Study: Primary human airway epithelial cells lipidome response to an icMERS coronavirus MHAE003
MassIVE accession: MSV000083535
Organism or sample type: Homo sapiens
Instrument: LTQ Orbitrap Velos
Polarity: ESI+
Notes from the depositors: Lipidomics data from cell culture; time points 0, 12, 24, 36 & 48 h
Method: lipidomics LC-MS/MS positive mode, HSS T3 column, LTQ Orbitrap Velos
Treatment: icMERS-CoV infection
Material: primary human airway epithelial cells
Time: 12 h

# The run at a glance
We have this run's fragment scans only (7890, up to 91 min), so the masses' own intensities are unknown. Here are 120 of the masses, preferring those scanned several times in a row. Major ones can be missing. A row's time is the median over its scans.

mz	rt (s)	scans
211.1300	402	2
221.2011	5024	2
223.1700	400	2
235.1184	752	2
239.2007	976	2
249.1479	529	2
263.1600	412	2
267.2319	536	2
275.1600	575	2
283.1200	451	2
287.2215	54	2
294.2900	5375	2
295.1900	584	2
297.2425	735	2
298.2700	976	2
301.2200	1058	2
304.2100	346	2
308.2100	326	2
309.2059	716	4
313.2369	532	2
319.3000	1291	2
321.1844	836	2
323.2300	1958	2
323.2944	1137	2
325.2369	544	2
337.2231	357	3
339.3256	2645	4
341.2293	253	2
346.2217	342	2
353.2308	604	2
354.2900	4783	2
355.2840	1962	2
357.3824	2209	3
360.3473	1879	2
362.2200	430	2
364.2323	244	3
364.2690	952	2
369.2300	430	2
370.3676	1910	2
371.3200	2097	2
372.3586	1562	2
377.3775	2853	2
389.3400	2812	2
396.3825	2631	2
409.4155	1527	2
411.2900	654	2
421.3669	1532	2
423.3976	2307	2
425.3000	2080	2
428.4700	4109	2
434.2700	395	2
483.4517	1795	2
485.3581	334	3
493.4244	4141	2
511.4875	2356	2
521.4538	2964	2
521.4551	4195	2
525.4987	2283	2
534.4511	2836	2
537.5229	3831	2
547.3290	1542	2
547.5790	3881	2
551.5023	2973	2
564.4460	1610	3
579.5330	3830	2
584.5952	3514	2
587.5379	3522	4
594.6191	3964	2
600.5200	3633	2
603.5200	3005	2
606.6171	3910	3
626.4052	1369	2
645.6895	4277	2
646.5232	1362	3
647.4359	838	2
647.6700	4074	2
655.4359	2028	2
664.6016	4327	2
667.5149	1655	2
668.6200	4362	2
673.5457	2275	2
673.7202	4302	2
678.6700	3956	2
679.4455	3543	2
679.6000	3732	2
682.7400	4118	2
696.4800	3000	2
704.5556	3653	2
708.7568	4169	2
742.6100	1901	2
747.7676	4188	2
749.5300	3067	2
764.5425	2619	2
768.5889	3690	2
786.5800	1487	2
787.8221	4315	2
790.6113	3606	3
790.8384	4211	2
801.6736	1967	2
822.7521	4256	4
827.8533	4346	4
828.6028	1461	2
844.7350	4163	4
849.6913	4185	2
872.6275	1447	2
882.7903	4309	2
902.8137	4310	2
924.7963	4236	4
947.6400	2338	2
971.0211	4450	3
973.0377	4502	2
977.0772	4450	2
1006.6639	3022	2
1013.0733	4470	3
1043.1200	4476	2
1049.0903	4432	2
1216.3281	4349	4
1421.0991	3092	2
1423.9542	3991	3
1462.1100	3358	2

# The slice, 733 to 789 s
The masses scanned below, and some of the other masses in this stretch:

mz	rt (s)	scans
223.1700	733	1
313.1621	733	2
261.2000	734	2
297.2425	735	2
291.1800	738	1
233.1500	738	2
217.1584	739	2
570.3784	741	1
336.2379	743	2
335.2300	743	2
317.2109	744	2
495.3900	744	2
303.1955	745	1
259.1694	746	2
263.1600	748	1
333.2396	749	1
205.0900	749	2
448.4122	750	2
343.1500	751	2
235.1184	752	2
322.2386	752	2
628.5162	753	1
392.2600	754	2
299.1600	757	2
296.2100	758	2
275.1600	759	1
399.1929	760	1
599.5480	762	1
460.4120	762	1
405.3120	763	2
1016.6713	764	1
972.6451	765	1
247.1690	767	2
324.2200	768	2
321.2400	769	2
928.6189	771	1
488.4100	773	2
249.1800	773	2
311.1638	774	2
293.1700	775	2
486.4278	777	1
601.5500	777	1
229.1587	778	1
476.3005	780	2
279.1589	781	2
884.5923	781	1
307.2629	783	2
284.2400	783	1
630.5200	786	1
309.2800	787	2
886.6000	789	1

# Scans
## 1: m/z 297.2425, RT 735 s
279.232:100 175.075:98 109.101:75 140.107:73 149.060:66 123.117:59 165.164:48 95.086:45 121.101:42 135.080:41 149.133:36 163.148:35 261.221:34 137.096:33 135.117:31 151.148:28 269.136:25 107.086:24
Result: C18H33O3+; most likely C18H32O3 as [M+H]+. No structure assigned.
Annotated peaks: 95.086: C7H11+; 107.086: C8H11+; 109.101: C8H13+; 121.101: C9H13+; 123.117: C9H15+; 135.080: C9H11O+; 135.117: C10H15+; 137.096: C9H13O+; 149.133: C11H17+; 151.148: C11H19+; 163.148: C12H19+; 165.164: C12H21+; 261.221: C18H29O+ (loss of 2 H2O); 279.232: C18H31O2+ (loss of H2O)

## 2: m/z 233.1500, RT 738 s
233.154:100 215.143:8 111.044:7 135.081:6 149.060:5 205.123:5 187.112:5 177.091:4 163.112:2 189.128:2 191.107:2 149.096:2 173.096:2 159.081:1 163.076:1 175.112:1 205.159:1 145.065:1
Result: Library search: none. Formula: undetermined. By mass alone: 111.044 C6H7O2+.

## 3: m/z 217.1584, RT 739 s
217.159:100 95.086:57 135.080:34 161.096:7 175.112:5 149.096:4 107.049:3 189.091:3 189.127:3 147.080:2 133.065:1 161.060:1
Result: C15H21O+; most likely C15H20O as [M+H]+. No structure assigned.
Annotated peaks: 95.086: C7H11+; 107.049: C7H7O+; 135.080: C9H11O+ (loss of C6H10); 149.096: C10H13O+ (loss of C5H8); 161.096: C11H13O+ (loss of C4H8); 175.112: C12H15O+ (loss of C3H6); 189.127: C13H17O+ (loss of C2H4); 217.159: precursor

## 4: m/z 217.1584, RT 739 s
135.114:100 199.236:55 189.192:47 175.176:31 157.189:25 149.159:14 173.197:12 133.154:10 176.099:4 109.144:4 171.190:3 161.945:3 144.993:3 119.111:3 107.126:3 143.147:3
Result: Best ion formula, uncertain: C15H21O+. This scan alone may not settle the call. Much of the strong signal is not assigned to this ion.

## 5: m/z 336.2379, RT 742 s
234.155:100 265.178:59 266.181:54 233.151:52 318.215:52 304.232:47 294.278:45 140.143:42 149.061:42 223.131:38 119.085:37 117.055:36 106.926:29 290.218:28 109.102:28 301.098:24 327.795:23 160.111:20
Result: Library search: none. Formula: undetermined. By mass alone: 140.143 C9H18N+, 119.085 C9H11+, 117.055 C5H9O3+.

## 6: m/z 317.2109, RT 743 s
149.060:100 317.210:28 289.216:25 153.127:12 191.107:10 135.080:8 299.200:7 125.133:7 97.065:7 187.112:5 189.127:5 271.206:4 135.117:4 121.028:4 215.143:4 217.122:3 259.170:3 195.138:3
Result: The ion is C20H29O3+.
Annotated peaks: 97.065: C6H9O+; 121.028: C7H5O2+; 125.133: C9H17+; 135.080: C9H11O+; 135.117: C10H15+; 149.060: C9H9O2+; 153.127: C10H17O+; 187.112: C13H15O+; 189.127: C13H17O+; 191.107: C12H15O2+; 271.206: C19H27O+ (loss of CH2O2); 289.216: C19H29O2+ (loss of CO); 299.200: C20H27O2+ (loss of H2O); 317.210: precursor

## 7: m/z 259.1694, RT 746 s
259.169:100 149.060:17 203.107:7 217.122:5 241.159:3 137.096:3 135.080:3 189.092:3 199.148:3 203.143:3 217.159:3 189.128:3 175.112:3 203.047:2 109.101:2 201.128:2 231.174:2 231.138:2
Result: Best ion formula, uncertain: C17H23O2+. This ion alone may not settle the call.
Annotated peaks: 109.101: C8H13+; 135.080: C9H11O+; 137.096: C9H13O+; 149.060: C9H9O2+; 175.112: C12H15O+ (loss of C5H8O); 189.092: C12H13O2+ (loss of C5H10); 189.128: C13H17O+ (loss of C4H6O); 199.148: C15H19+ (loss of C2H4O2); 201.128: C14H17O+ (loss of C3H6O); 203.107: C13H15O2+ (loss of C4H8); 203.143: C14H19O+ (loss of C3H4O); 217.122: C14H17O2+ (loss of C3H6); 217.159: C15H21O+ (loss of C2H2O); 231.138: C15H19O2+ (loss of C2H4); 231.174: C16H23O+ (loss of CO); 241.159: C17H21O+ (loss of H2O); 259.169: precursor

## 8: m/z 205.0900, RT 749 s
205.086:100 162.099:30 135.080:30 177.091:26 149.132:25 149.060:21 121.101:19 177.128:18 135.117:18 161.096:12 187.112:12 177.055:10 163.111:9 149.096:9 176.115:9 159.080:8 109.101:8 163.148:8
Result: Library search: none. Formula: undetermined. By mass alone: 109.101 C8H13+.

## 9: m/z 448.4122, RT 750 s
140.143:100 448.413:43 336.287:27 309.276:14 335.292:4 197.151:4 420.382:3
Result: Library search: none. Tentative formulas, best first: C29H54NO2+, score 0.15. By mass alone: 140.143 C9H18N+.

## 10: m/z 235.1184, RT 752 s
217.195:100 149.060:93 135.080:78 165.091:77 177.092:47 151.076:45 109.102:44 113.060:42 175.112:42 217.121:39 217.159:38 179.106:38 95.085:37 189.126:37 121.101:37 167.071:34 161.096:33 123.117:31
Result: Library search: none. Formula: undetermined. By mass alone: 113.060 C6H9O2+, 95.085 C7H11+.

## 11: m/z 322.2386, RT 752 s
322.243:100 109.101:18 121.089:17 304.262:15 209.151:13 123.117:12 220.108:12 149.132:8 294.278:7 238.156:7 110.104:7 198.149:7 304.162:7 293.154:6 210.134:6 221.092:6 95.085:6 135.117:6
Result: Best ion formula, uncertain: C19H32NO3+. This scan alone may not settle the call.

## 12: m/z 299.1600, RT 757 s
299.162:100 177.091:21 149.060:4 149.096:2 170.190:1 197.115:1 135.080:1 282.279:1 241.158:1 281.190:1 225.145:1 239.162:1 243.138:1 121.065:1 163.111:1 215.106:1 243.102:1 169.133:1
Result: Best ion formula, uncertain: C17H24NaO3+. This ion alone may not settle the call.
Annotated peaks: 135.080: C9H11O+; 149.060: C9H9O2+; 149.096: C10H13O+; 177.091: C11H13O2+; 197.115: C9H18NaO3+; 241.158: C17H21O+; 299.162: precursor

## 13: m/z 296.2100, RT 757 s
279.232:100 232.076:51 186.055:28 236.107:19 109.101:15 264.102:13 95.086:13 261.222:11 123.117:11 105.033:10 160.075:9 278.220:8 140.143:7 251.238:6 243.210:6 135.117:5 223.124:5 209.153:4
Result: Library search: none. Formula: undetermined. By mass alone: 140.143 C9H18N+, 123.117 C9H15+, 109.101 C8H13+, 95.086 C7H11+.

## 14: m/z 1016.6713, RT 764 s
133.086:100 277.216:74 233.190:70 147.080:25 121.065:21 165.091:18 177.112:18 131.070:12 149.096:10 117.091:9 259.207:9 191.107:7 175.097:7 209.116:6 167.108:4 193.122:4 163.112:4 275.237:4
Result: C50H98NO19+; most likely C50H94O19 as [M+NH4]+. No structure assigned.
Chance of each structure for C50H94O19 [M+NH4]+: CC(C)(C)CC(C)(C)c1ccc(OCCOCCOCCOCCOCCOCCOCCOCCOCCOCCOCCOCCOCCOCCOCCOCCOCCOCCO)cc1, p=0.30; CCCCCCCCc1ccc(OCCOCCOCCOCCOCCOCCOCCOCCOCCOCCOCCOCCOCCOCCOCCOCCOCCOCCO)cc1, p=0.28; none of these, p=0.42
Annotated peaks: 117.091: C6H13O2+; 121.065: C8H9O+; 131.070: C6H11O3+; 133.086: C6H13O3+; 147.080: C10H11O+; 149.096: C10H13O+; 165.091: C10H13O2+; 167.108: C10H15O2+; 175.097: C8H15O4+; 177.112: C8H17O4+; 191.107: C12H15O2+; 193.122: C12H17O2+; 209.116: C12H17O3+; 233.190: C16H25O+; 259.207: C18H27O+; 277.216: C18H29O2+

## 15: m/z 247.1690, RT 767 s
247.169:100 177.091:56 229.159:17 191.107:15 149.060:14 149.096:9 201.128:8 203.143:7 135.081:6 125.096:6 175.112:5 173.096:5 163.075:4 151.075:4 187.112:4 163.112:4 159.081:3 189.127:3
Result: The ion is C16H23O2+.
Annotated peaks: 125.096: C8H13O+; 135.081: C9H11O+; 149.060: C9H9O2+ (loss of C7H14); 149.096: C10H13O+ (loss of C6H10O); 151.075: C9H11O2+ (loss of C7H12); 159.081: C11H11O+ (loss of C5H12O); 163.075: C10H11O2+ (loss of C6H12); 163.112: C11H15O+ (loss of C5H8O); 173.096: C12H13O+ (loss of C4H10O); 175.112: C12H15O+ (loss of C4H8O); 177.091: C11H13O2+ (loss of C5H10); 187.112: C13H15O+ (loss of C3H8O); 189.127: C13H17O+ (loss of C3H6O); 191.107: C12H15O2+ (loss of C4H8); 201.128: C14H17O+ (loss of C2H6O); 203.143: C14H19O+ (loss of C2H4O); 229.159: C16H21O+ (loss of H2O); 247.169: precursor

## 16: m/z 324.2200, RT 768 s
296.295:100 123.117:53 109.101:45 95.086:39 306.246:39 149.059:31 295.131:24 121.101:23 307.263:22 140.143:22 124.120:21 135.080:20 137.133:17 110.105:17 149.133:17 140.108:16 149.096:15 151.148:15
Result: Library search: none. Formula: undetermined. By mass alone: 151.148 C11H19+, 149.133 C11H17+, 140.143 C9H18N+, 137.133 C10H17+, 123.117 C9H15+, 121.101 C9H13+, 109.101 C8H13+, 95.086 C7H11+.

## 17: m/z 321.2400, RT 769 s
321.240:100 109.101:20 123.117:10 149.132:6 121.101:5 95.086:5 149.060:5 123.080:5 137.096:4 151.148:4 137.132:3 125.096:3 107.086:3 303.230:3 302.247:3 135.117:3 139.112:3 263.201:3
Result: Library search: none. Tentative formulas, best first: C18H34NaO3+, score 0.12. Neutral losses: H2O to 303.230. By mass alone: 151.148 C11H19+, 139.112 C9H15O+, 137.132 C10H17+, 125.096 C8H13O+, 123.117 C9H15+, 121.101 C9H13+, 109.101 C8H13+, 107.086 C8H11+, 95.086 C7H11+.

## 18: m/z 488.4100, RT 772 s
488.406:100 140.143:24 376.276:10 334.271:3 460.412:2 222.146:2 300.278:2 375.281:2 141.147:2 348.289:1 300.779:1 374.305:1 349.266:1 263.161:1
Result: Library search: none. Tentative formulas, best first: C31H54NO3+, score 0.37. By mass alone: 140.143 C9H18N+.

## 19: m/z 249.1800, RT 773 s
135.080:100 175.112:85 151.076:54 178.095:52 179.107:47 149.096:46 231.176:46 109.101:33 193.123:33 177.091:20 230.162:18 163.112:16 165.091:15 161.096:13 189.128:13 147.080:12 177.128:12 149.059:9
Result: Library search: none. Formula: undetermined.

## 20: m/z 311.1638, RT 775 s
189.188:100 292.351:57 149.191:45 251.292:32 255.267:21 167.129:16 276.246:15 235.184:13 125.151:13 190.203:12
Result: The ion is C20H23O3+. This scan alone may not settle the call. Much of the strong signal is not assigned to this ion.

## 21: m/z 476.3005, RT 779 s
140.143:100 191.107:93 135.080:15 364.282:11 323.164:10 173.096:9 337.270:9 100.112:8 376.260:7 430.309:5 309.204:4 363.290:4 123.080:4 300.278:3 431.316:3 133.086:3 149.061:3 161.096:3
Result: Best ion formula, uncertain: C27H42NO6+.
Annotated peaks: 135.080: C9H11O+; 173.096: C12H13O+; 191.107: C12H15O2+; 363.290: C23H39O3+

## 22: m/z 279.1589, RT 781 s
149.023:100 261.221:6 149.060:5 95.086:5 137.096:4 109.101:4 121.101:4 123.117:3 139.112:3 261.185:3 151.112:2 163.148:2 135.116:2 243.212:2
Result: C16H23O4+; most likely C16H22O4 as [M+H]+. No structure assigned. Class: Benzene and substituted derivatives.
Annotated peaks: 95.086: C7H11+; 109.101: C8H13+; 137.096: C9H13O+; 149.023: C8H5O3+; 149.060: C9H9O2+

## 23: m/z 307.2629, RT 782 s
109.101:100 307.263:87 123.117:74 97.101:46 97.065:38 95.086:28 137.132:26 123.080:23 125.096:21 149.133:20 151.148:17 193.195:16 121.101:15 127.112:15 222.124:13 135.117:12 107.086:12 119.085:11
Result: C20H35O2+; most likely C20H34O2 as [M+H]+. No structure assigned.
Annotated peaks: 95.086: C7H11+; 97.065: C6H9O+; 97.101: C7H13+; 107.086: C8H11+; 109.101: C8H13+; 119.085: C9H11+; 121.101: C9H13+; 123.080: C8H11O+; 123.117: C9H15+; 125.096: C8H13O+; 127.112: C8H15O+; 135.117: C10H15+; 137.132: C10H17+; 149.133: C11H17+; 151.148: C11H19+; 193.195: C14H25+; 307.263: precursor

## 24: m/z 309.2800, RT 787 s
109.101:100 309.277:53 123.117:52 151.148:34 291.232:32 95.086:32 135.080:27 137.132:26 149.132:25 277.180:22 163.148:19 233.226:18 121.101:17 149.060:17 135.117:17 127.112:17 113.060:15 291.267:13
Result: C20H37O2+; most likely C20H36O2 as [M+H]+. No structure assigned.
Annotated peaks: 95.086: C7H11+; 109.101: C8H13+; 113.060: C6H9O2+; 121.101: C9H13+; 123.117: C9H15+; 127.112: C8H15O+; 135.080: C9H11O+; 135.117: C10H15+; 137.132: C10H17+; 149.132: C11H17+; 151.148: C11H19+; 163.148: C12H19+; 233.226: C17H29+ (loss of C3H8O2); 291.267: C20H35O+ (loss of H2O); 309.277: precursor

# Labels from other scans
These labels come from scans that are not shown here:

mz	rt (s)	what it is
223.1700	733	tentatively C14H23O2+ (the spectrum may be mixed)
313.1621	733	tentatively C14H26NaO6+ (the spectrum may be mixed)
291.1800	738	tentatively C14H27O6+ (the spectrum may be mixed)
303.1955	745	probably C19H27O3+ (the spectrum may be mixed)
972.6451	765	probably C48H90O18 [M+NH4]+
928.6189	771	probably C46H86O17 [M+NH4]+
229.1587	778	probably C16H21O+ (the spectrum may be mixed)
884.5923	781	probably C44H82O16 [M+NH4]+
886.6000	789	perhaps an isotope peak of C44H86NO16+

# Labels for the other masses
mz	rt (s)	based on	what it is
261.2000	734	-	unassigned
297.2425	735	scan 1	probably C18H32O3 [M+H]+
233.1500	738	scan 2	unassigned
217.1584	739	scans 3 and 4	probably C15H20O [M+H]+
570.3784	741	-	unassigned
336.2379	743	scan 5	unassigned
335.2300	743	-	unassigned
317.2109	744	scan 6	C20H29O3+
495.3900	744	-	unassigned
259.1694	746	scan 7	tentatively C17H23O2+
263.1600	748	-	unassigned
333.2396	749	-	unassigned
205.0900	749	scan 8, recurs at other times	unassigned (perhaps background, or a peak's tail)
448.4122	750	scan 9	unassigned
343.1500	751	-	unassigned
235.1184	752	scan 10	unassigned
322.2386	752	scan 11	tentatively C19H32NO3+
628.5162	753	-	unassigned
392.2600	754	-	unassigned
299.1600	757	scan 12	tentatively C17H24NaO3+
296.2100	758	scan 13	unassigned
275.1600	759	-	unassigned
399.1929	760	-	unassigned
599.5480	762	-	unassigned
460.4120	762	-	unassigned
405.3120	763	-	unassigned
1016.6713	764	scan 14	probably C50H94O19 [M+NH4]+
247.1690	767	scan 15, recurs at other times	C16H23O2+ (perhaps background, or a peak's tail)
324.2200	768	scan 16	unassigned
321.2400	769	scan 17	unassigned
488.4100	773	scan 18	unassigned
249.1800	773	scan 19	unassigned
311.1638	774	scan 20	probably C20H23O3+ (the spectrum may be mixed)
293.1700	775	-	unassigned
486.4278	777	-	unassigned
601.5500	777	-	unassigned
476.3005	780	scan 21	tentatively C27H42NO6+
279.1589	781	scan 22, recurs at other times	probably C16H22O4 [M+H]+ (perhaps background, or a peak's tail)
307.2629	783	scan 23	probably C20H34O2 [M+H]+
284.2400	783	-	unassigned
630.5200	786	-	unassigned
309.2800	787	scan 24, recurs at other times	probably C20H36O2 [M+H]+ (perhaps background, or a peak's tail)